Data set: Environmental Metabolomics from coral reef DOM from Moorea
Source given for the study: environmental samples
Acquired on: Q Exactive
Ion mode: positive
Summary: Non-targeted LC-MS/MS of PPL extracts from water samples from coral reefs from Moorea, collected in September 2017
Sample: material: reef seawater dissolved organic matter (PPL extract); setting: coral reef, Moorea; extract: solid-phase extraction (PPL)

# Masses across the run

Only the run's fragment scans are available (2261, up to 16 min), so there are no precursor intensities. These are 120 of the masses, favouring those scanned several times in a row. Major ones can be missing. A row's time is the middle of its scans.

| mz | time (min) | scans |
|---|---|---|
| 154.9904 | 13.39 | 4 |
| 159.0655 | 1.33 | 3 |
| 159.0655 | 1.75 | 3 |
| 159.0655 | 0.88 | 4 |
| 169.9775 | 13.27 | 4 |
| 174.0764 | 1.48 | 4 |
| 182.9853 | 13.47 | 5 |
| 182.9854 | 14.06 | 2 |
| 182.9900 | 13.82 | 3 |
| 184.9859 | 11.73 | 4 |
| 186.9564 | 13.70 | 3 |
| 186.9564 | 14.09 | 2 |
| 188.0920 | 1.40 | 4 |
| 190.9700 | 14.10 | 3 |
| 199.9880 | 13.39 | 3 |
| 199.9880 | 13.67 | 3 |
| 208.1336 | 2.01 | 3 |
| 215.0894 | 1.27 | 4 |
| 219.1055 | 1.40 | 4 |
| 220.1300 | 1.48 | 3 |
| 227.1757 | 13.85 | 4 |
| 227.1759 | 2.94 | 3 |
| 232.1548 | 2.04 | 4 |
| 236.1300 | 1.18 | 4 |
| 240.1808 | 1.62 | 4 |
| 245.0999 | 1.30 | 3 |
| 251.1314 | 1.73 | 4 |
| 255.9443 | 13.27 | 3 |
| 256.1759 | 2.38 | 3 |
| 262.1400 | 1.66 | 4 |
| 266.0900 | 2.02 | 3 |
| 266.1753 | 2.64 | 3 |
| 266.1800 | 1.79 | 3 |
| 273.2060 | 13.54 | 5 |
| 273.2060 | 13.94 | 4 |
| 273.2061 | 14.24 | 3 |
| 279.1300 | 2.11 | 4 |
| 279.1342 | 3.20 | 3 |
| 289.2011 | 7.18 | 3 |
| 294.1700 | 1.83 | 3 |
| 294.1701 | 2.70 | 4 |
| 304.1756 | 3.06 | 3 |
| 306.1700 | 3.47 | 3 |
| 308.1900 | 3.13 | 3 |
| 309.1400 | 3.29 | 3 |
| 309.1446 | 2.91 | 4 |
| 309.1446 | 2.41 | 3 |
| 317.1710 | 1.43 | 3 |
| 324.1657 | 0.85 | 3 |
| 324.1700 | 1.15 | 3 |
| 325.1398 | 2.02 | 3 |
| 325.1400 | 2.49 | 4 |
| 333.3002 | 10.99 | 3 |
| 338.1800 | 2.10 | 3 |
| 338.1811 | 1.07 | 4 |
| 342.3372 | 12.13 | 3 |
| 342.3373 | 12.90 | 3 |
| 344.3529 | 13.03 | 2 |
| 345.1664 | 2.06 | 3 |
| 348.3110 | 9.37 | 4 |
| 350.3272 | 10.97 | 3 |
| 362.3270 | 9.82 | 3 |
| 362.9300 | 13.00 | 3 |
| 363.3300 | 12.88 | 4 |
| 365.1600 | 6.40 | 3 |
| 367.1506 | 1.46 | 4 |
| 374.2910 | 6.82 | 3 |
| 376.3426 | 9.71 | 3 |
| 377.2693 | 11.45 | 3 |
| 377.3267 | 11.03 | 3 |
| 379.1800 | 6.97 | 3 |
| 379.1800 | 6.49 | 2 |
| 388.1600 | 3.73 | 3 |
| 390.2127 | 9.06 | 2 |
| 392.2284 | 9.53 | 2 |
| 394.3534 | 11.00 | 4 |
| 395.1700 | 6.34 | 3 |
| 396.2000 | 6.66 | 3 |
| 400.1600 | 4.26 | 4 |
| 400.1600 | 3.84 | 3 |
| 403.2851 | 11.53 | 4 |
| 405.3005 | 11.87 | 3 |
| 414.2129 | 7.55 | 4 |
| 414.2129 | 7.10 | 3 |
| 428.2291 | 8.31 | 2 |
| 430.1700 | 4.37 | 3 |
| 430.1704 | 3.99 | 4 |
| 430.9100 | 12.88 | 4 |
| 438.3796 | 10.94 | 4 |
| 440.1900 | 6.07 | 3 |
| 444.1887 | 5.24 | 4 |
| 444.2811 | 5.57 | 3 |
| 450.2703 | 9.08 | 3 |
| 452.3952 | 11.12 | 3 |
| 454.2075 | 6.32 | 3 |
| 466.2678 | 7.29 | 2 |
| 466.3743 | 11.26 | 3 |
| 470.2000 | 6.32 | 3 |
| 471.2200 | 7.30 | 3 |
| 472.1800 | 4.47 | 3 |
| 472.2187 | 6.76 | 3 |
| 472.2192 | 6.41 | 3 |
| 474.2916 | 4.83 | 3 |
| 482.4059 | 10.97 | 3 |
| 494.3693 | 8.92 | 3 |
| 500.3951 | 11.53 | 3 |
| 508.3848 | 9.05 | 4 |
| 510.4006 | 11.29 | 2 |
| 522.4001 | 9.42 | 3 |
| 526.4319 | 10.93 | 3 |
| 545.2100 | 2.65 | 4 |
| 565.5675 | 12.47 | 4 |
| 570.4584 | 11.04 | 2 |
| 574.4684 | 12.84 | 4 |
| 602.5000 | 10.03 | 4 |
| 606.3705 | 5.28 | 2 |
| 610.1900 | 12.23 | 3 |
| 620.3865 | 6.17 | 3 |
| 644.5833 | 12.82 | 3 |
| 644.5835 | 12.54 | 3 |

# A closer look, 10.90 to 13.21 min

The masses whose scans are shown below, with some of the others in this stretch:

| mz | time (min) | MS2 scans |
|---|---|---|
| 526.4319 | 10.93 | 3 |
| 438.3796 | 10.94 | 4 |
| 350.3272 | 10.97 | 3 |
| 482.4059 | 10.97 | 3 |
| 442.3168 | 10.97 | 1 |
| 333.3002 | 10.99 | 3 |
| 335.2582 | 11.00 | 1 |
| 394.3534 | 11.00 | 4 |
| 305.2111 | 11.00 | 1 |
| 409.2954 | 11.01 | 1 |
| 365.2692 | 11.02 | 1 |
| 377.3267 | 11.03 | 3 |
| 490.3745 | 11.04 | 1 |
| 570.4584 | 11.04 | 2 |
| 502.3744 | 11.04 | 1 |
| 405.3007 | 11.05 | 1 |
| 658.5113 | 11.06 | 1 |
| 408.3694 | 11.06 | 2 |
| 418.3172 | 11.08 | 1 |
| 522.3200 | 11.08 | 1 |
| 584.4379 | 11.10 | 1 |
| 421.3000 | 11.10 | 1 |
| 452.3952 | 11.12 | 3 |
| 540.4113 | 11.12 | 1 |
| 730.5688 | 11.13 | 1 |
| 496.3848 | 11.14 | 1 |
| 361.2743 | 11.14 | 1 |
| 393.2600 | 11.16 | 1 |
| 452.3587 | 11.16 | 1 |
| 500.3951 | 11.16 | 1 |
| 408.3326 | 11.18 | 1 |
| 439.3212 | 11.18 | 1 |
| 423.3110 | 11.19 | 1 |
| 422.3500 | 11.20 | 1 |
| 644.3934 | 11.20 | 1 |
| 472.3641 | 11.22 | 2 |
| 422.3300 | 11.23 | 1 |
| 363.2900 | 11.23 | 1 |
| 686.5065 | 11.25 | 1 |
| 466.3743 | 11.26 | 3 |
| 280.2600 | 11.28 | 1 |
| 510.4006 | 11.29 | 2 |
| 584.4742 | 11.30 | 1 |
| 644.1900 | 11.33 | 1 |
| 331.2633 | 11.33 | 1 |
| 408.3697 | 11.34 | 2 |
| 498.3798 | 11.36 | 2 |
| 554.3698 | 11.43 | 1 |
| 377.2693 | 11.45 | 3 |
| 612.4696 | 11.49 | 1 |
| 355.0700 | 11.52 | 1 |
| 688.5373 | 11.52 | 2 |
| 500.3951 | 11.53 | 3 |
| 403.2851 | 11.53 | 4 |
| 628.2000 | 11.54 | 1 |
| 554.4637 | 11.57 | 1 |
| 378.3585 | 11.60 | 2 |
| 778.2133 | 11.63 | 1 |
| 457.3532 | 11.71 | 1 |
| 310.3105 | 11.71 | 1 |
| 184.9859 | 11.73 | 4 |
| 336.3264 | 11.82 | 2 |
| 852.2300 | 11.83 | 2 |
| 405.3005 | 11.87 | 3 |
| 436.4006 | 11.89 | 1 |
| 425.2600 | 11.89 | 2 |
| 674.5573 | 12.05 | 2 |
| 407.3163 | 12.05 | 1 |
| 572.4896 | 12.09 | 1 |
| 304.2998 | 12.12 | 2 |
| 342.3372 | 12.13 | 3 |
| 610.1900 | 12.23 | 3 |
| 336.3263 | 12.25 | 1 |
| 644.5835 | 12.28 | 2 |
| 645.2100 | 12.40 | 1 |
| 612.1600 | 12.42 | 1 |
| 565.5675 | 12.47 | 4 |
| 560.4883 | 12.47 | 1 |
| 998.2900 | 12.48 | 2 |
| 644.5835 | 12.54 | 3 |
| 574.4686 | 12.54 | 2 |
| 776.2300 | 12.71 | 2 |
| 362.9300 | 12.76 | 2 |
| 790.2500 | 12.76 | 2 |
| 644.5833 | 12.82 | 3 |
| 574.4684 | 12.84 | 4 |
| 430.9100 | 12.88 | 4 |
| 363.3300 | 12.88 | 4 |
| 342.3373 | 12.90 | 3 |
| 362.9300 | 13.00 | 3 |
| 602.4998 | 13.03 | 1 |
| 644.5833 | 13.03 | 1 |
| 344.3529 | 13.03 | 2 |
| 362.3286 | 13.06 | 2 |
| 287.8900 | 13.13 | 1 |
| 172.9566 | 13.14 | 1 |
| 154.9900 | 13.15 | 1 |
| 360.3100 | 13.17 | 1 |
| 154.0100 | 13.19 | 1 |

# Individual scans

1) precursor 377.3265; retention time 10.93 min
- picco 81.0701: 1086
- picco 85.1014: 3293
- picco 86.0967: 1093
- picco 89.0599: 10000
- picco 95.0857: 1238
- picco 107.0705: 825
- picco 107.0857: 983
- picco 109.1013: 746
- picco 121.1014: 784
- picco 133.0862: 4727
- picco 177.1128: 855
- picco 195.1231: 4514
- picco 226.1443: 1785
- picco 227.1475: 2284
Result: By mass alone: 133.0862 C6H13O3+, 121.1014 C9H13+, 109.1013 C8H13+, 107.0857 C8H11+, 107.0705 C4H11O3+, 95.0857 C7H11+, 89.0599 C4H9O2+, 86.0967 C5H12N+, 85.1014 C6H13+, 81.0701 C6H9+. Commonly read as 133.0862 (polyethylene glycol unit), 89.0599 (polyethylene glycol unit), though other structures fit. No confident formula. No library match.

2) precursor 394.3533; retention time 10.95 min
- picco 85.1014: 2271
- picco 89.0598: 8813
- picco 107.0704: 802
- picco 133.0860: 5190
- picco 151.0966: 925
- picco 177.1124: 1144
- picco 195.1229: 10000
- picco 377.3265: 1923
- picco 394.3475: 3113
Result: Likely formula C21H44O5 ([M+NH4]+, ion C21H48NO5+). Estimated probability 0.97. Class: Organooxygen compounds.
Ranked candidates for C21H44O5 [M+NH4]+:
  2-[2-[2-(2-tridecoxyethoxy)ethoxy]ethoxy]ethanol, CCCCCCCCCCCCCOCCOCCOCCOCCO, p=0.13
  2-[2-[2-(2-tridecan-7-yloxyethoxy)ethoxy]ethoxy]ethanol, CCCCCCC(CCCCCC)OCCOCCOCCOCCO, p=0.06
  CCCCCCCCCCCC(C)OCCOCCOCCOCCO (in silico), p=0.04
  none of these, p=0.77
Assigned peaks:
  377.3265 C21H45O5+ loss of NH3
  195.1229 C8H19O5+
  151.0966 C6H15O4+
  107.0704 C4H11O3+
  85.1014 C6H13+

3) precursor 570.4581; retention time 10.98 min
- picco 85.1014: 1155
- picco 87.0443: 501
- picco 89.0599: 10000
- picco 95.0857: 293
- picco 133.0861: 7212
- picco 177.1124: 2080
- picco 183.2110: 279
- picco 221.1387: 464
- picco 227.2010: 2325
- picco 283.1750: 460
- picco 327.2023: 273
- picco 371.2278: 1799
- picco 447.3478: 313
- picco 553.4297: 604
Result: Likely formula C29H60O9 ([M+NH4]+, ion C29H64NO9+). Estimated probability 0.96. Class: Organooxygen compounds.
Assigned peaks:
  553.4297 C29H61O9+ loss of NH3
  371.2278 C16H35O9+
  283.1750 C12H27O7+
  227.2010 C14H27O2+
  221.1387 C10H21O5+
  177.1124 C8H17O4+
  133.0861 C6H13O3+
  89.0599 C4H9O2+
  87.0443 C4H7O2+
  85.1014 C6H13+

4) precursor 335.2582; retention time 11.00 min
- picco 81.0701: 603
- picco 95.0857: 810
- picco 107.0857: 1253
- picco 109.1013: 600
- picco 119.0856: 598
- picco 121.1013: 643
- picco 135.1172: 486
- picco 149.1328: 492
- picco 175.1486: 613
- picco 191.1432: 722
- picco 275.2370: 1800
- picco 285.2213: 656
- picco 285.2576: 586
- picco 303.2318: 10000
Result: Likely formula C21H34O3 ([M+H]+, ion C21H35O3+). Estimated probability 0.88.
Assigned peaks:
  303.2318 C20H31O2+ loss of CH4O
  285.2213 C20H29O+
  275.2370 C19H31O+ loss of C2H4O2
  191.1432 C13H19O+
  175.1486 C13H19+
  149.1328 C11H17+
  135.1172 C10H15+
  121.1013 C9H13+
  119.0856 C9H11+
  109.1013 C8H13+
  107.0857 C8H11+
  95.0857 C7H11+
  81.0701 C6H9+

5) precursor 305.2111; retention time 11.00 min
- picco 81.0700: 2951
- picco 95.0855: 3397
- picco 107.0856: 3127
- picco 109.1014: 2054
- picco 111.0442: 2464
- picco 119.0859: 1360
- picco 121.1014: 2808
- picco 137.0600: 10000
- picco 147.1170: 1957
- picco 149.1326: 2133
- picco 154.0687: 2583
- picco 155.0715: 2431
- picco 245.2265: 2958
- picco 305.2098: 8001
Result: Ion formula C19H29O3+; adduct and structure open. Estimated probability 0.98.
Assigned peaks:
  305.2098 C19H29O3+ (precursor)
  155.0715 C8H11O3+
  149.1326 C11H17+
  147.1170 C11H15+
  137.0600 C8H9O2+
  121.1014 C9H13+
  119.0859 C9H11+
  111.0442 C6H7O2+
  109.1014 C8H13+
  107.0856 C8H11+
  95.0855 C7H11+
  81.0700 C6H9+

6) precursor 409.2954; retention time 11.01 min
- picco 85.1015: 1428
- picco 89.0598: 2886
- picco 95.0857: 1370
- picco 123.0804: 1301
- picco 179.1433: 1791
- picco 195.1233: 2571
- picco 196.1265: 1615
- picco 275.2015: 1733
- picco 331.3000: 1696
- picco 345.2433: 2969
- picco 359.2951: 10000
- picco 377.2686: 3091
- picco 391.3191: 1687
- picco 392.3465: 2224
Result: Likely formula C24H40O5 ([M+H]+, ion C24H41O5+). Estimated probability 0.89.
Assigned peaks:
  377.2686 C23H37O4+ loss of CH4O
  345.2433 C22H33O3+
  331.3000 C23H39O+ loss of CH2O4
  275.2015 C18H27O2+
  195.1233 C8H19O5+
  179.1433 C12H19O+
  123.0804 C8H11O+
  95.0857 C7H11+
  85.1015 C6H13+

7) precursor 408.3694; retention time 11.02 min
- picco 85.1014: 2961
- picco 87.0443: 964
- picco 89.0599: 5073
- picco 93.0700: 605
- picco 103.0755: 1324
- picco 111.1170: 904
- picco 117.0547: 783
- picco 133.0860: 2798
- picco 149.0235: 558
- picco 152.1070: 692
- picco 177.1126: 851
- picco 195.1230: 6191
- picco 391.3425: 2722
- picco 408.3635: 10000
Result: Mass differences fit NH3 to 391.3425. By mass alone: 133.0860 C6H13O3+, 117.0547 C5H9O3+, 111.1170 C8H15+, 103.0755 C5H11O2+, 93.0700 C7H9+, 89.0599 C4H9O2+, 87.0443 C4H7O2+, 85.1014 C6H13+. Commonly read as 133.0860 (polyethylene glycol unit), 89.0599 (polyethylene glycol unit), though other structures fit. No confident formula. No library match.

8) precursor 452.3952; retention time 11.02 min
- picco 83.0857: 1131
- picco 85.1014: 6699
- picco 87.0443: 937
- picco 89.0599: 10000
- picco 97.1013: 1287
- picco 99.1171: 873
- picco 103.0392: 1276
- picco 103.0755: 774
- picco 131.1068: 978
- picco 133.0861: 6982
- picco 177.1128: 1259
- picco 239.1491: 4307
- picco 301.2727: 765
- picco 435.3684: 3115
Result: Tentatively CCCCCCCCCCCCCCOCCOCCOCCOCCOCCO or a related isomer (C24H50O6, [M+NH4]+). Estimated probability 0.66. Class: Organooxygen compounds.
Assigned peaks:
  435.3684 C24H51O6+ loss of NH3
  239.1491 C10H23O6+
  131.1068 C7H15O2+
  103.0755 C5H11O2+
  103.0392 C4H7O3+
  99.1171 C7H15+
  97.1013 C7H13+
  87.0443 C4H7O2+
  85.1014 C6H13+
  83.0857 C6H11+

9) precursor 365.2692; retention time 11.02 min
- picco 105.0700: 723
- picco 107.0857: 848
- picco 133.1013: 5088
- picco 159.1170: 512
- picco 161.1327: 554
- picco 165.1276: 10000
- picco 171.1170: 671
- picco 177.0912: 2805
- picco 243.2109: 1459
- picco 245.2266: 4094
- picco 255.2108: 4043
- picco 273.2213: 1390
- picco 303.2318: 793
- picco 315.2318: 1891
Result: Ion formula C22H37O4+; adduct and structure open. Estimated probability 0.99.
Assigned peaks:
  315.2318 C21H31O2+
  303.2318 C20H31O2+ loss of C2H6O2
  273.2213 C19H29O+ loss of C3H8O3
  255.2108 C19H27+
  245.2266 C18H29+
  243.2109 C18H27+
  177.0912 C11H13O2+
  171.1170 C13H15+
  165.1276 C11H17O+
  161.1327 C12H17+
  159.1170 C12H15+
  133.1013 C10H13+
  107.0857 C8H11+
  105.0700 C8H9+

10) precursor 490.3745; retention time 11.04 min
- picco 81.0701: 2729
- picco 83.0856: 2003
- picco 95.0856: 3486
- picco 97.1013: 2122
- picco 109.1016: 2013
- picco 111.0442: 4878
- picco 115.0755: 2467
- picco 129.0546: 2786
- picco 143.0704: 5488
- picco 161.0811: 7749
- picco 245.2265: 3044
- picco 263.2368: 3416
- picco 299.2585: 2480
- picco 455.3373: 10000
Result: Tentatively CCCCCCCCC(O)C(CCCCCCCC(=O)OCC)OC(=O)CCCCC(=O)O or a related isomer (C26H48O7, [M+NH4]+). Estimated probability 0.50.
Assigned peaks:
  455.3373 C26H47O6+ loss of H2O + NH3
  299.2585 C18H35O3+
  263.2368 C18H31O+
  245.2265 C18H29+
  161.0811 C7H13O4+
  143.0704 C7H11O3+
  129.0546 C6H9O3+
  115.0755 C6H11O2+
  111.0442 C6H7O2+
  109.1016 C8H13+
  97.1013 C7H13+
  95.0856 C7H11+
  83.0856 C6H11+
  81.0701 C6H9+

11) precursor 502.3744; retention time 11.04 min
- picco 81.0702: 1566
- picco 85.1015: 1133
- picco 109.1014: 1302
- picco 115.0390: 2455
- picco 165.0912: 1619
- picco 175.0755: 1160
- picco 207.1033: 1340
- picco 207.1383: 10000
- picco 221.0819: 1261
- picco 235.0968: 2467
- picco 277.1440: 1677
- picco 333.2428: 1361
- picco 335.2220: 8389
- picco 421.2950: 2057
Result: Likely formula C27H48O7 ([M+NH4]+, ion C27H52NO7+). This scan alone may not settle the call. Estimated probability 0.79.
Assigned peaks:
  421.2950 C25H41O5+
  235.0968 C13H15O4+
  221.0819 C12H13O4+
  207.1383 C13H19O2+
  175.0755 C11H11O2+
  165.0912 C10H13O2+
  115.0390 C5H7O3+
  109.1014 C8H13+
  85.1015 C6H13+
  81.0702 C6H9+

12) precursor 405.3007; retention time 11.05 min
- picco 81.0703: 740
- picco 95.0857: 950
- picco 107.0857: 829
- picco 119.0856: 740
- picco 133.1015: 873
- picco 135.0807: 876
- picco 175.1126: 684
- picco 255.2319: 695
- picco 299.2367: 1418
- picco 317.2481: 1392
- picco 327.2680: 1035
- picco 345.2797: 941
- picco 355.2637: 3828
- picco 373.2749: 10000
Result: Ion formula C25H41O4+; adduct and structure open. Estimated probability 1.00.
Assigned peaks:
  373.2749 C24H37O3+ loss of CH4O
  355.2637 C24H35O2+
  345.2797 C23H37O2+ loss of C2H4O2
  327.2680 C23H35O+ loss of C2H6O3
  317.2481 C21H33O2+ loss of C4H8O2
  299.2367 C21H31O+
  255.2319 C16H31O2+
  175.1126 C12H15O+
  135.0807 C9H11O+
  133.1015 C10H13+
  119.0856 C9H11+
  107.0857 C8H11+
  95.0857 C7H11+
  81.0703 C6H9+

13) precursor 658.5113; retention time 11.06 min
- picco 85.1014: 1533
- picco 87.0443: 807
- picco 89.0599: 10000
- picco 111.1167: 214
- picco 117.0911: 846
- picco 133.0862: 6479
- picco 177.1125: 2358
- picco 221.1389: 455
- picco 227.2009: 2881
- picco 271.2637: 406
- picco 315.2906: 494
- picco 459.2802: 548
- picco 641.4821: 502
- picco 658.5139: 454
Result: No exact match. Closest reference: Polidocanol, CCCCCCCCCCCCOCCOCCOCCOCCOCCOCCOCCOCCOCCO ([M+NH4]+ 600.4681), shifted by +58.0419 (+C3H6O). Ion C33H72NO11+, neutral C33H68O11. The link is tentative.
Assigned peaks:
  658.5139 C33H72NO11+ (precursor)
  641.4821 C33H69O11+ loss of NH3
  315.2906 C19H39O3+
  271.2637 C17H35O2+
  221.1389 C10H21O5+
  177.1125 C8H17O4+
  133.0862 C6H13O3+
  117.0911 C6H13O2+
  111.1167 C8H15+
  89.0599 C4H9O2+
  87.0443 C4H7O2+
  85.1014 C6H13+

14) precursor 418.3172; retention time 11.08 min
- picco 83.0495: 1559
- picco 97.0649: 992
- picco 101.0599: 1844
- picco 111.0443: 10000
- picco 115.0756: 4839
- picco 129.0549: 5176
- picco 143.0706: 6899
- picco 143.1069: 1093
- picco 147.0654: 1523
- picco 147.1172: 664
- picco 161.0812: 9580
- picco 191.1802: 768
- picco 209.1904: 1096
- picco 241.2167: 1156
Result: Likely formula C22H40O6 ([M+NH4]+, ion C22H44NO6+). Estimated probability 1.00. Class: Fatty Acyls.
Assigned peaks:
  241.2167 C15H29O2+
  209.1904 C14H25O+
  191.1802 C14H23+
  161.0812 C7H13O4+
  147.1172 C11H15+
  147.0654 C6H11O4+
  143.1069 C8H15O2+
  143.0706 C7H11O3+
  129.0549 C6H9O3+
  115.0756 C6H11O2+
  111.0443 C6H7O2+
  101.0599 C5H9O2+
  97.0649 C6H9O+
  83.0495 C5H7O+

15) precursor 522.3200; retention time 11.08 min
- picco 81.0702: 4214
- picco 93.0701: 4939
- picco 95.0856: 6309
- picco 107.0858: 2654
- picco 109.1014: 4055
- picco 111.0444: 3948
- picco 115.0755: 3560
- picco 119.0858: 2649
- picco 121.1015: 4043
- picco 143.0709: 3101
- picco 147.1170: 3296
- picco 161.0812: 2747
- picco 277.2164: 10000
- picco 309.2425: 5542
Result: By mass alone: 161.0812 C7H13O4+, 147.1170 C11H15+, 143.0709 C7H11O3+, 121.1015 C9H13+, 119.0858 C9H11+, 115.0755 C6H11O2+, 111.0444 C6H7O2+, 109.1014 C8H13+, 107.0858 C8H11+, 95.0856 C7H11+, 93.0701 C7H9+, 81.0702 C6H9+. Tentative formulas, best first: C25H49NO8P+ 0.42. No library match.

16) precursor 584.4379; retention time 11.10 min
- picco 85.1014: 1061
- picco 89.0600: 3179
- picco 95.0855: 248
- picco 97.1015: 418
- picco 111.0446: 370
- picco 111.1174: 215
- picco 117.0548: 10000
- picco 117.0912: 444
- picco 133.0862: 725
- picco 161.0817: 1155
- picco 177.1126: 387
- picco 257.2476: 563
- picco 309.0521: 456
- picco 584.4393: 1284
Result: Tentatively CCCCCCCCCCCCOCCOCCOCCOCCOCCOCCOCCOCC(=O)OC or a related isomer (C29H58O10, [M+NH4]+). Estimated probability 0.59. Class: Carboxylic acids and derivatives.
Assigned peaks:
  584.4393 C29H62NO10+ (precursor)
  257.2476 C16H33O2+
  161.0817 C7H13O4+
  133.0862 C6H13O3+
  117.0912 C6H13O2+
  117.0548 C5H9O3+
  97.1015 C7H13+
  89.0600 C4H9O2+
  85.1014 C6H13+

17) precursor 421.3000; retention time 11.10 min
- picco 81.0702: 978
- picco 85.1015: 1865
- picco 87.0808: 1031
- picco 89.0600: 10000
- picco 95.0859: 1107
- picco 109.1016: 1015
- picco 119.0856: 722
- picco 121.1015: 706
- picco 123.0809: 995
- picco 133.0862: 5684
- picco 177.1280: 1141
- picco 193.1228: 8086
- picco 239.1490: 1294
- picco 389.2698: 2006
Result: Tentative formulas, best first: C22H45O5S+ 0.70. If right, neutral C22H44O5S, [M+H]+. If C22H45O5S+: fragment formulas: 193.1228 C12H17O2+, 177.1280 C12H17O+, 123.0809 C8H11O+, 121.1015 C9H13+, 119.0856 C9H11+, 109.1016 C8H13+, 95.0859 C7H11+, 87.0808 C5H11O+, 85.1015 C6H13+, 81.0702 C6H9+. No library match.

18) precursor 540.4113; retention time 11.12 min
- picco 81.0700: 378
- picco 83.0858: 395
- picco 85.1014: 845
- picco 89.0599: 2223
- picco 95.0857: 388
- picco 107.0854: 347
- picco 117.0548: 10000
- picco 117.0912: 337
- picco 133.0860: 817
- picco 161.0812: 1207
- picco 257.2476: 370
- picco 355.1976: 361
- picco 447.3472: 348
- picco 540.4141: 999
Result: [M+NH4]+ of C27H54O9; probably CCCCCCCCCCCCOCCOCCOCCOCCOCCOCCOCC(=O)OC or a near isomer. Estimated probability 0.73. Class: Carboxylic acids and derivatives.
Assigned peaks:
  540.4141 C27H58NO9+ (precursor)
  161.0812 C7H13O4+
  133.0860 C6H13O3+
  117.0548 C5H9O3+
  89.0599 C4H9O2+
  85.1014 C6H13+

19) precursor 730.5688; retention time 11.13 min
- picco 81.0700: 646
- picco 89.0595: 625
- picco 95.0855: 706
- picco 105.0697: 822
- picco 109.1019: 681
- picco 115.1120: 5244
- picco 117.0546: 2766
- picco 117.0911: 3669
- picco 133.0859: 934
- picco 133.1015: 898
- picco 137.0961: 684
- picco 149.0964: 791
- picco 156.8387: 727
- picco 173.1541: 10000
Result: Likely formula C37H76O12 ([M+NH4]+, ion C37H80NO12+). Estimated probability 0.86. Class: Organooxygen compounds.
Ranked candidates for C37H76O12 [M+NH4]+:
  CCCCOCC(C)OCC(C)OCC(C)OCC(C)OCC(C)OCC(C)OCC(C)OCC(C)OCC(C)OCC(C)OCC(C)O, p=0.06
  CCCCOC(C)COC(C)COC(C)COC(C)COC(C)COC(C)COC(C)COC(C)COC(C)COC(C)COC(C)CO, p=0.04
  none of these, p=0.90
Assigned peaks:
  173.1541 C10H21O2+
  149.0964 C10H13O+
  137.0961 C9H13O+
  133.1015 C10H13+
  133.0859 C6H13O3+
  117.0911 C6H13O2+
  117.0546 C5H9O3+
  115.1120 C7H15O+
  109.1019 C8H13+
  105.0697 C8H9+
  95.0855 C7H11+
  89.0595 C4H9O2+
  81.0700 C6H9+

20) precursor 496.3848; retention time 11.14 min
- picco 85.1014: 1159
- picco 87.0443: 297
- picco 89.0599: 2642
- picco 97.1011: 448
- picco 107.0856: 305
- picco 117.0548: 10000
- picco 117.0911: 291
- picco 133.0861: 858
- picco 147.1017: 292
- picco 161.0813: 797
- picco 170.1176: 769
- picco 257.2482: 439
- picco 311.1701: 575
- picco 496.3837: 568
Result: [M+NH4]+ of C25H50O8; probably CCCCCCCCCCCCOCCOCCOCCOCCOCCOCC(=O)OC or a near isomer. Estimated probability 0.73. Class: Carboxylic acids and derivatives.
Assigned peaks:
  496.3837 C25H54NO8+ (precursor)
  311.1701 C13H27O8+
  257.2482 C16H33O2+
  170.1176 C9H16NO2+
  161.0813 C7H13O4+
  133.0861 C6H13O3+
  117.0548 C5H9O3+
  97.1011 C7H13+
  89.0599 C4H9O2+
  85.1014 C6H13+

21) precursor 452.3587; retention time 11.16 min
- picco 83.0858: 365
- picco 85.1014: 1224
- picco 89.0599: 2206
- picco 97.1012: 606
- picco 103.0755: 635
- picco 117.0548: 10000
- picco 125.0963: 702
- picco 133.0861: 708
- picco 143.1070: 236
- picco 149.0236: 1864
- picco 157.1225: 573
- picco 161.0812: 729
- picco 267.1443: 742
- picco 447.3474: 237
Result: Tentatively CCCCCCCCCCCCOCCOCCOCCOCCOCC(=O)OC or a related isomer (C23H46O7, [M+NH4]+). Estimated probability 0.60. Class: Carboxylic acids and derivatives.
Assigned peaks:
  267.1443 C11H23O7+
  161.0812 C7H13O4+
  157.1225 C9H17O2+
  133.0861 C6H13O3+
  125.0963 C8H13O+
  117.0548 C5H9O3+
  103.0755 C5H11O2+
  97.1012 C7H13+
  89.0599 C4H9O2+
  85.1014 C6H13+

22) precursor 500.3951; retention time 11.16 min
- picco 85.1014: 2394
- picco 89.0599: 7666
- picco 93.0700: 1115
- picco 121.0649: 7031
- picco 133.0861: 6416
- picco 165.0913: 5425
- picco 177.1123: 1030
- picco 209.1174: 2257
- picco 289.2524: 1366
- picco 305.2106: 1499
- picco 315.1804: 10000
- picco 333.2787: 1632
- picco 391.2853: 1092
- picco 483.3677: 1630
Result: Tentatively CCCCCCCCCCCCc1ccc(OCCOCCOCCOCCOCCO)cc1 or a related isomer (C28H50O6, [M+NH4]+). Estimated probability 0.51.
Ranked candidates for C28H50O6 [M+NH4]+:
  CCCCCCCCCCCCc1ccc(OCCOCCOCCOCCOCCO)cc1, p=0.32
  none of these, p=0.68
Assigned peaks:
  483.3677 C28H51O6+ loss of NH3
  315.1804 C16H27O6+
  209.1174 C12H17O3+
  165.0913 C10H13O2+
  121.0649 C8H9O+
  93.0700 C7H9+
  85.1014 C6H13+

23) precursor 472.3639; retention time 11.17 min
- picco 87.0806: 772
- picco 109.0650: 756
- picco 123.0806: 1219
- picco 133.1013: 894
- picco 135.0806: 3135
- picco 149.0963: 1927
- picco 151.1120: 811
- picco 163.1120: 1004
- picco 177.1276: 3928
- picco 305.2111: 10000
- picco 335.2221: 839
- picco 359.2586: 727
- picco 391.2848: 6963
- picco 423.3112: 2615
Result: Tentative composition C26H50NO6+. Estimated probability 0.75.
Assigned peaks:
  423.3112 C25H43O5+
  391.2848 C24H39O4+
  359.2586 C23H35O3+
  177.1276 C12H17O+
  163.1120 C11H15O+
  151.1120 C10H15O+
  149.0963 C10H13O+
  135.0806 C9H11O+
  133.1013 C10H13+
  123.0806 C8H11O+
  109.0650 C7H9O+
  87.0806 C5H11O+

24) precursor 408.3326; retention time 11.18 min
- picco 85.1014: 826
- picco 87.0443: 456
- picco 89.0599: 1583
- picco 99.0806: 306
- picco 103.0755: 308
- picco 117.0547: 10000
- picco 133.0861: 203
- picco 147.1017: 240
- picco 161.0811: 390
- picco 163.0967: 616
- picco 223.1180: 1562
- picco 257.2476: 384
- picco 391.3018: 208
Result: [M+NH4]+ of C21H42O6; probably methyl 2-[2-[2-(2-dodecoxyethoxy)ethoxy]ethoxy]acetate, CCCCCCCCCCCCOCCOCCOCCOCC(=O)OC or a near isomer. Estimated probability 0.73. Class: Carboxylic acids and derivatives.
Assigned peaks:
  223.1180 C9H19O6+
  163.0967 C7H15O4+
  117.0547 C5H9O3+
  87.0443 C4H7O2+
  85.1014 C6H13+

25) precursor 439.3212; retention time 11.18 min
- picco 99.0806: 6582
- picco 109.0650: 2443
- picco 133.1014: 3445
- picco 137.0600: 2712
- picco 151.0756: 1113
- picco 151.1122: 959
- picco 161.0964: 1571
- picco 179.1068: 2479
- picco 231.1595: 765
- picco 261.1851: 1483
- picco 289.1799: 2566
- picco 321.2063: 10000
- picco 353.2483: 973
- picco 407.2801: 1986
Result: Ion formula C29H43O3+; adduct and structure open. This scan alone may not settle the call. Estimated probability 0.92.
Assigned peaks:
  353.2483 C24H33O2+ loss of C5H10O
  289.1799 C18H25O3+
  261.1851 C17H25O2+
  179.1068 C11H15O2+
  161.0964 C11H13O+
  151.1122 C10H15O+
  151.0756 C9H11O2+
  137.0600 C8H9O2+
  133.1014 C10H13+
  109.0650 C7H9O+
  99.0806 C6H11O+

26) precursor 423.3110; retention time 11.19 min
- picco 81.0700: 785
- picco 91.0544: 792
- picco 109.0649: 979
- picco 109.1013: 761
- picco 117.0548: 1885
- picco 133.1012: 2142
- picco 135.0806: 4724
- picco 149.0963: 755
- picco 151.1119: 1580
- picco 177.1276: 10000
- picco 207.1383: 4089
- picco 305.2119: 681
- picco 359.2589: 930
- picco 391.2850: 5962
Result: Likely formula C25H42O5 ([M+H]+, ion C25H43O5+). Estimated probability 0.87.
Assigned peaks:
  391.2850 C24H39O4+ loss of CH4O
  359.2589 C23H35O3+
  305.2119 C19H29O3+
  207.1383 C13H19O2+
  177.1276 C12H17O+
  151.1119 C10H15O+
  149.0963 C10H13O+
  135.0806 C9H11O+
  133.1012 C10H13+
  117.0548 C5H9O3+
  109.1013 C8H13+
  109.0649 C7H9O+
  91.0544 C7H7+
  81.0700 C6H9+

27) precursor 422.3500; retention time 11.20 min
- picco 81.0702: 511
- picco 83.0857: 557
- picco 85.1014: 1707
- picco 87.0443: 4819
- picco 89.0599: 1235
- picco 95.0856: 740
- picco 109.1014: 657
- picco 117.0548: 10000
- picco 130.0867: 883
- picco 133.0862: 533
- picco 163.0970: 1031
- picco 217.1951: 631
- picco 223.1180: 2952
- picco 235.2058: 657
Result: Tentatively methyl 2-[2-[2-(2-tridecoxyethoxy)ethoxy]ethoxy]acetate, CCCCCCCCCCCCCOCCOCCOCCOCC(=O)OC or a related isomer (C22H44O6, [M+NH4]+). Estimated probability 0.59.
Assigned peaks:
  223.1180 C9H19O6+
  217.1951 C16H25+
  163.0970 C7H15O4+
  117.0548 C5H9O3+
  109.1014 C8H13+
  95.0856 C7H11+
  87.0443 C4H7O2+
  85.1014 C6H13+
  83.0857 C6H11+
  81.0702 C6H9+

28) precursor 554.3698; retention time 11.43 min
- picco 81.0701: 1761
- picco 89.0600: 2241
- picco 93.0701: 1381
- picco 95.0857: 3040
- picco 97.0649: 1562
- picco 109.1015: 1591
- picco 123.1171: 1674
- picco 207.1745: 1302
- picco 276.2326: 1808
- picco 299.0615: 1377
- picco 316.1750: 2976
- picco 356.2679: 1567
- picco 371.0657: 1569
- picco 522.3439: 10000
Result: Likely formula C30H51NO8 ([M+H]+, ion C30H52NO8+). Estimated probability 0.87. Class: Peptidomimetics.
Assigned peaks:
  522.3439 C29H48NO7+ loss of CH4O
  316.1750 C15H26NO6+
  276.2326 C18H30NO+
  207.1745 C14H23O+
  123.1171 C9H15+
  109.1015 C8H13+
  97.0649 C6H9O+
  95.0857 C7H11+
  93.0701 C7H9+
  81.0701 C6H9+

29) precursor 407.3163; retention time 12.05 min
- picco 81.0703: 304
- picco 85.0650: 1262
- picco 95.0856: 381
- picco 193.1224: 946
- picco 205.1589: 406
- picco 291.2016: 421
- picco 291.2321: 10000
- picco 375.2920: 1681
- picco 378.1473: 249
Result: Likely formula C25H42O4 ([M+H]+, ion C25H43O4+). Estimated probability 0.76.
Assigned peaks:
  291.2321 C19H31O2+
  205.1589 C14H21O+
  193.1224 C12H17O2+
  85.0650 C5H9O+

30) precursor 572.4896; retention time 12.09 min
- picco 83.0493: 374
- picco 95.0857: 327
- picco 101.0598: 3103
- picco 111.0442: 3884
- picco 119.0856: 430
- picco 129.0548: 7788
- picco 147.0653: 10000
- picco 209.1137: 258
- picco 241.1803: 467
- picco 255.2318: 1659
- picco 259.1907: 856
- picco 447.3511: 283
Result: Likely formula C33H62O6 ([M+NH4]+, ion C33H66NO6+). Estimated probability 0.94. Class: Fatty Acyls.
Assigned peaks:
  259.1907 C14H27O4+
  255.2318 C16H31O2+
  241.1803 C14H25O3+
  147.0653 C6H11O4+
  129.0548 C6H9O3+
  119.0856 C9H11+
  111.0442 C6H7O2+
  101.0598 C5H9O2+

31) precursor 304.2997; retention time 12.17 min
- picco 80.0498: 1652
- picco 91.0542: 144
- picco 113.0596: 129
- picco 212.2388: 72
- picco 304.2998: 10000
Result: [M]+ of C21H38N: Cetylpyridinium, CCCCCCCCCCCCCCCC[n+]1ccccc1, or an isomer much like it. Estimated probability 0.96. Class: Pyridines and derivatives.
Assigned peaks:
  304.2998 C21H38N+ (precursor)
  91.0542 C7H7+
  80.0498 C5H6N+

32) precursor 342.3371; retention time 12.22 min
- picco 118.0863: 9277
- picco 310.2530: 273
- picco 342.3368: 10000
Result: Ion formula C21H44NO2+; adduct and structure open. Estimated probability 0.98.
Ranked candidates for C21H44NO2 [M]+:
  (2-hexadecoxy-2-oxoethyl)-trimethylazanium, CCCCCCCCCCCCCCCCOC(=O)C[N+](C)(C)C, p=0.30
  none of these, p=0.70
Assigned peaks:
  342.3368 C21H44NO2+ (precursor)
  118.0863 C5H12NO2+

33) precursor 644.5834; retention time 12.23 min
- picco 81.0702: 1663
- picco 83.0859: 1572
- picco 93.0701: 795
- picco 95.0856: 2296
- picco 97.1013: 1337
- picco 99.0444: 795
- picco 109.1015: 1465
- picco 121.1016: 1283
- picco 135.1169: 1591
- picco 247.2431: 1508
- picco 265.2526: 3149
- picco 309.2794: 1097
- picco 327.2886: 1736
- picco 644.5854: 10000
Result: Ion formula C38H78NO6+; adduct and structure open. Estimated probability 0.98. Class: Fatty Acyls.
Assigned peaks:
  644.5854 C38H78NO6+ (precursor)
  327.2886 C20H39O3+
  309.2794 C20H37O2+
  265.2526 C18H33O+
  247.2431 C18H31+
  135.1169 C10H15+
  121.1016 C9H13+
  109.1015 C8H13+
  99.0444 C5H7O2+
  97.1013 C7H13+
  95.0856 C7H11+
  93.0701 C7H9+
  83.0859 C6H11+
  81.0702 C6H9+

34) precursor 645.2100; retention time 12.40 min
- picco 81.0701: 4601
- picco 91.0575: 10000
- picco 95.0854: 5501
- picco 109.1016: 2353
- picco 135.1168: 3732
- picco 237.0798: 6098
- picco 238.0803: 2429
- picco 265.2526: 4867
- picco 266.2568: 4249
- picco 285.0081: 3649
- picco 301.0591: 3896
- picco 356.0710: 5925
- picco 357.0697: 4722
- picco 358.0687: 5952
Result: By mass alone: 135.1168 C10H15+, 109.1016 C8H13+, 95.0854 C7H11+, 81.0701 C6H9+. No confident formula. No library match.

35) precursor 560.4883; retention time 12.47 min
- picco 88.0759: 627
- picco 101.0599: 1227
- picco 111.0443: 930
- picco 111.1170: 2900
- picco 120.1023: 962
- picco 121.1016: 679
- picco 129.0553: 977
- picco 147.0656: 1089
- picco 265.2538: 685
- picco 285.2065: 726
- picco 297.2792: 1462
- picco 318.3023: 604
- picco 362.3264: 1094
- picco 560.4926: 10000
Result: Tentative formulas, best first: C32H66NO6+ 0.85. If C32H66NO6+: peaks explained: 362.3264 C20H44NO4+, 318.3023 C18H40NO3+, 297.2792 C19H37O2+, 285.2065 C16H29O4+, 265.2538 C18H33O+, 147.0656 C6H11O4+, 129.0553 C6H9O3+, 121.1016 C9H13+, 111.1170 C8H15+, 111.0443 C6H7O2+, 101.0599 C5H9O2+. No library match.

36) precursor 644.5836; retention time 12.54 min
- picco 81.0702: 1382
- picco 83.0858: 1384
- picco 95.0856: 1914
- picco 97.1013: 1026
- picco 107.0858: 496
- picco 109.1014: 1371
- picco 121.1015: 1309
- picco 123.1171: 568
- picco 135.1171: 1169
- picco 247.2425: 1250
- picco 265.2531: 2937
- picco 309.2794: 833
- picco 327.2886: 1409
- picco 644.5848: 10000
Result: Tentatively 2-(12-hydroxyoctadecanoyloxy)ethyl 12-hydroxyoctadecanoate, CCCCCCC(O)CCCCCCCCCCC(=O)OCCOC(=O)CCCCCCCCCCC(O)CCCCCC or a related isomer (C38H74O6, [M+NH4]+). Estimated probability 0.51. Class: Fatty Acyls.
Ranked candidates for C38H74O6 [M+NH4]+:
  2-(12-hydroxyoctadecanoyloxy)ethyl 12-hydroxyoctadecanoate, CCCCCCC(O)CCCCCCCCCCC(=O)OCCOC(=O)CCCCCCCCCCC(O)CCCCCC, p=0.10
  none of these, p=0.90
Assigned peaks:
  644.5848 C38H78NO6+ (precursor)
  327.2886 C20H39O3+
  309.2794 C20H37O2+
  265.2531 C18H33O+
  247.2425 C18H31+
  135.1171 C10H15+
  123.1171 C9H15+
  121.1015 C9H13+
  109.1014 C8H13+
  107.0858 C8H11+
  97.1013 C7H13+
  95.0856 C7H11+
  83.0858 C6H11+
  81.0702 C6H9+

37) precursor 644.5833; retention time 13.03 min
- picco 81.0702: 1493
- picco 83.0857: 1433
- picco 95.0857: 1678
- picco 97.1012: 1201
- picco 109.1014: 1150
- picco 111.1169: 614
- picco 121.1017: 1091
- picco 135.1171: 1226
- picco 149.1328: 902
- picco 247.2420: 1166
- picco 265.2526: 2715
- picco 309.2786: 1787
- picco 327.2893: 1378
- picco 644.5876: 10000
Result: Tentative formulas, best first: C38H78NO6+ 0.90. If C38H78NO6+: fragments: 327.2893 C20H39O3+, 309.2786 C20H37O2+, 265.2526 C18H33O+, 247.2420 C18H31+, 149.1328 C11H17+, 135.1171 C10H15+, 121.1017 C9H13+, 111.1169 C8H15+, 109.1014 C8H13+, 97.1012 C7H13+, 95.0857 C7H11+, 83.0857 C6H11+, 81.0702 C6H9+. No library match.

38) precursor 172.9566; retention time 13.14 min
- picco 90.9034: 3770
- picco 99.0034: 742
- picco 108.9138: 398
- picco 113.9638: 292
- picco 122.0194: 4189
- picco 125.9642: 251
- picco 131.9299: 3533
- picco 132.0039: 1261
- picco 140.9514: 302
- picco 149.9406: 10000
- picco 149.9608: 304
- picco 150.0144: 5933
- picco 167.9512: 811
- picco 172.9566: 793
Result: Probably not a sample metabolite as such: iron adduct ion, FeC4H6N2Cl+. Estimated probability 0.97.

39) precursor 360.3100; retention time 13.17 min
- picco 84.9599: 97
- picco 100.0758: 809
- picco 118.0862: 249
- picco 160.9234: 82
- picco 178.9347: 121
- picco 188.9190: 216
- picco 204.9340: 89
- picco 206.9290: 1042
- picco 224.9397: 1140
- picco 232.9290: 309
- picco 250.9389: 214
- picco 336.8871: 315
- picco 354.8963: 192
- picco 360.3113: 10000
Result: By mass alone: 118.0862 C5H12NO2+, 100.0758 C5H10NO+. No confident formula. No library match.

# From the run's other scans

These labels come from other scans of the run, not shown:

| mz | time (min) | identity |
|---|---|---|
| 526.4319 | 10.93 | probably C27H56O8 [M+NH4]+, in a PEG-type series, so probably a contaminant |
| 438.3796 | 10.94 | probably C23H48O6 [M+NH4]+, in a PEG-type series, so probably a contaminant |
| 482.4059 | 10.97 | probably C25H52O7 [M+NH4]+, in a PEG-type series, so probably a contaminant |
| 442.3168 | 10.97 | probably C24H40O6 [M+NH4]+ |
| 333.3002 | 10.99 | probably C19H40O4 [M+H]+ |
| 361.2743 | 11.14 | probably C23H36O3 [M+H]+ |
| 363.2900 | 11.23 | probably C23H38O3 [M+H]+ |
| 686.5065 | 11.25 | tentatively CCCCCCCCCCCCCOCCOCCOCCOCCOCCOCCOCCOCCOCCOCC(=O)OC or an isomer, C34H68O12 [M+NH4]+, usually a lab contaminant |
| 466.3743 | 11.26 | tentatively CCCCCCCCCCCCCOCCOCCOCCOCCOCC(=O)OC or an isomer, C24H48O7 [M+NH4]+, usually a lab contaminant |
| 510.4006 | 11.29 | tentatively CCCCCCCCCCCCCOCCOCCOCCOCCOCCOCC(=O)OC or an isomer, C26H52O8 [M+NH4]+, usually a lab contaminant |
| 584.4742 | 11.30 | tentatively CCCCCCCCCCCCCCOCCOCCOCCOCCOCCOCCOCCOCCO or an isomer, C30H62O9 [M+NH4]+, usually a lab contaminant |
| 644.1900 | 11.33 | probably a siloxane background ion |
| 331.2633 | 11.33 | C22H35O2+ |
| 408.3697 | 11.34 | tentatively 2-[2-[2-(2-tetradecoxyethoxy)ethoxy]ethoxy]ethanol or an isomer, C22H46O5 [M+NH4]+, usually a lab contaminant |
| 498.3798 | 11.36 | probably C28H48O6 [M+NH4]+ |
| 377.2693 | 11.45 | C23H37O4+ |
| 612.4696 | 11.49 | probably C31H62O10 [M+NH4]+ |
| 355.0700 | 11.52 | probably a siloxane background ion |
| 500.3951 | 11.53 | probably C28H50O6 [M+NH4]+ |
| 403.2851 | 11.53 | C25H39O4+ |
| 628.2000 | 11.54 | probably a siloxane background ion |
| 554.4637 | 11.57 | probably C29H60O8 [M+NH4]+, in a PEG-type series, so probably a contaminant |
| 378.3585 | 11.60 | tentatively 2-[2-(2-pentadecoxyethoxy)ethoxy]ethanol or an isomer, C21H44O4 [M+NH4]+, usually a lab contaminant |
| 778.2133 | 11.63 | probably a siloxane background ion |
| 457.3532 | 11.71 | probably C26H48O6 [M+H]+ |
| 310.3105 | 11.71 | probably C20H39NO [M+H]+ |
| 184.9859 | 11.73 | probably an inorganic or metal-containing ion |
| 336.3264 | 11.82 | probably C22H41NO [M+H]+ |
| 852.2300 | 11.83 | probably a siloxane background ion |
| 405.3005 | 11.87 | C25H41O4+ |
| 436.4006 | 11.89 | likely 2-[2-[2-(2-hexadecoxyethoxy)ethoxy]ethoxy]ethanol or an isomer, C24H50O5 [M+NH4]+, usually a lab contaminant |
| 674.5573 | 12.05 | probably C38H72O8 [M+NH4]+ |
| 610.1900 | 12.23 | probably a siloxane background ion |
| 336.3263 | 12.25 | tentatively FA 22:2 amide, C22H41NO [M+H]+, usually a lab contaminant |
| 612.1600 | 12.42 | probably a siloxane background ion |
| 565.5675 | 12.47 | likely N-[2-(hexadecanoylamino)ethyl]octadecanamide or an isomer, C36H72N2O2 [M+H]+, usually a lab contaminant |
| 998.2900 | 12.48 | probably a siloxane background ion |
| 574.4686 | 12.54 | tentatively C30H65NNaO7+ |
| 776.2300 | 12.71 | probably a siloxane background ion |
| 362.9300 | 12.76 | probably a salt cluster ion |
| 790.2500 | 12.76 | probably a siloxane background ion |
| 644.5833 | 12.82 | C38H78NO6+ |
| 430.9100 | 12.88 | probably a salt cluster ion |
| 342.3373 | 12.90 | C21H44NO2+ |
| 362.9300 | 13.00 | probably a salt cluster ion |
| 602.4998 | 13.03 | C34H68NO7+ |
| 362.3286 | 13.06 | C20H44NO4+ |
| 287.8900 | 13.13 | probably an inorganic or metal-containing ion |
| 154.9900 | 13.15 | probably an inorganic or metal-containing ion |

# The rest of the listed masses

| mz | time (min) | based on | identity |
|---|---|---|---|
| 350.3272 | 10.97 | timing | probably [M+NH4]+ of the molecule that gives 333.3002 (C19H40O4) |
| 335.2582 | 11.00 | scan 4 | probably C21H34O3 [M+H]+ |
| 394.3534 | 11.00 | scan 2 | probably C21H44O5 [M+NH4]+, in a PEG-type series, so probably a contaminant |
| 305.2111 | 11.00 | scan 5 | C19H29O3+ |
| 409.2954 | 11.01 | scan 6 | probably C24H40O5 [M+H]+ |
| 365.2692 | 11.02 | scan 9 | C22H37O4+ |
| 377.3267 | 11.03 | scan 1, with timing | probably [M+H]+ of the molecule that gives 394.3534 (C21H44O5), in a PEG-type series, so probably a contaminant |
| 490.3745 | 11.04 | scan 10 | tentatively CCCCCCCCC(O)C(CCCCCCCC(=O)OCC)OC(=O)CCCCC(=O)O or an isomer, C26H48O7 [M+NH4]+ |
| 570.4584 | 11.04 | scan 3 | probably C29H60O9 [M+NH4]+, in a PEG-type series, so probably a contaminant |
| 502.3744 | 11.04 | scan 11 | probably C27H48O7 [M+NH4]+, in a PEG-type series, so probably a contaminant |
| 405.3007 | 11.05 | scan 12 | C25H41O4+ |
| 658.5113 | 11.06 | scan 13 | probably C33H68O11 [M+NH4]+ |
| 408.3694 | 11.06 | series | likely a PEG-type polymer or detergent, in a series 44.026 Da apart in neutral mass |
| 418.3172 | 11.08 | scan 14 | probably C22H40O6 [M+NH4]+ |
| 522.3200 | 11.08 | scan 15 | unknown |
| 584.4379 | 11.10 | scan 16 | tentatively CCCCCCCCCCCCOCCOCCOCCOCCOCCOCCOCCOCC(=O)OC or an isomer, C29H58O10 [M+NH4]+, usually a lab contaminant |
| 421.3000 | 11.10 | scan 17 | unknown |
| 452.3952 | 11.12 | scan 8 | tentatively CCCCCCCCCCCCCCOCCOCCOCCOCCOCCO or an isomer, C24H50O6 [M+NH4]+, usually a lab contaminant |
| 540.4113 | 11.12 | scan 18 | likely CCCCCCCCCCCCOCCOCCOCCOCCOCCOCCOCC(=O)OC or an isomer, C27H54O9 [M+NH4]+, usually a lab contaminant |
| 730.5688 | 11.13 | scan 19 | probably C37H76O12 [M+NH4]+ |
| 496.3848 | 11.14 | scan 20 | likely CCCCCCCCCCCCOCCOCCOCCOCCOCCOCC(=O)OC or an isomer, C25H50O8 [M+NH4]+, usually a lab contaminant |
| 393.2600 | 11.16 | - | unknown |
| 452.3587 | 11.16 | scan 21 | tentatively CCCCCCCCCCCCOCCOCCOCCOCCOCC(=O)OC or an isomer, C23H46O7 [M+NH4]+, usually a lab contaminant |
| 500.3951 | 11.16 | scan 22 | tentatively CCCCCCCCCCCCc1ccc(OCCOCCOCCOCCOCCO)cc1 or an isomer, C28H50O6 [M+NH4]+, usually a lab contaminant |
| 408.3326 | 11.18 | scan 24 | likely methyl 2-[2-[2-(2-dodecoxyethoxy)ethoxy]ethoxy]acetate or an isomer, C21H42O6 [M+NH4]+, usually a lab contaminant |
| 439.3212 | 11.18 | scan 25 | probably C29H43O3+ |
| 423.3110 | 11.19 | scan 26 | probably C25H42O5 [M+H]+ |
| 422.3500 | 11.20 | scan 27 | tentatively methyl 2-[2-[2-(2-tridecoxyethoxy)ethoxy]ethoxy]acetate or an isomer, C22H44O6 [M+NH4]+, usually a lab contaminant |
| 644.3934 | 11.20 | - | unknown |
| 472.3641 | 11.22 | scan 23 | tentatively C26H50NO6+ |
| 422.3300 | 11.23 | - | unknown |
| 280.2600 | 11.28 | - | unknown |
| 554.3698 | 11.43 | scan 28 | probably C30H51NO8 [M+H]+ |
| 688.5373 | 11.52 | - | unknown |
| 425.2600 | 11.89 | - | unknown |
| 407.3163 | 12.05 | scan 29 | probably C25H42O4 [M+H]+ |
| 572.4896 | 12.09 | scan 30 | probably C33H62O6 [M+NH4]+ |
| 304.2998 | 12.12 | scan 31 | Cetylpyridinium or an isomer, C21H38N [M]+, usually a lab contaminant |
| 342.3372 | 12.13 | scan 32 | C21H44NO2+ |
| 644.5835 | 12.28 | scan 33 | C38H78NO6+ |
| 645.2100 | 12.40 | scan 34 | unknown |
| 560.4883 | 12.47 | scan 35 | unknown |
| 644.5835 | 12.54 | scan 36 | tentatively 2-(12-hydroxyoctadecanoyloxy)ethyl 12-hydroxyoctadecanoate or an isomer, C38H74O6 [M+NH4]+ |
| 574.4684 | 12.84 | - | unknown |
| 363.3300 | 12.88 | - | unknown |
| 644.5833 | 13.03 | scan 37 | unknown |
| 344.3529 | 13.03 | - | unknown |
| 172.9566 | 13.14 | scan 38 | probably an iron adduct ion |
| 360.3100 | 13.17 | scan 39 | unknown |
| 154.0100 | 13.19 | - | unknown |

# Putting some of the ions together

- At 10.99 min, 2 masses probably come from one molecule, C19H40O4: 333.3002 [M+H]+ and 350.3272 [M+NH4]+.
- At 11.00 min, 2 masses probably come from one molecule, C21H44O5, in a PEG-type series, so probably a contaminant: 394.3534 [M+NH4]+ and 377.3267 [M+H]+.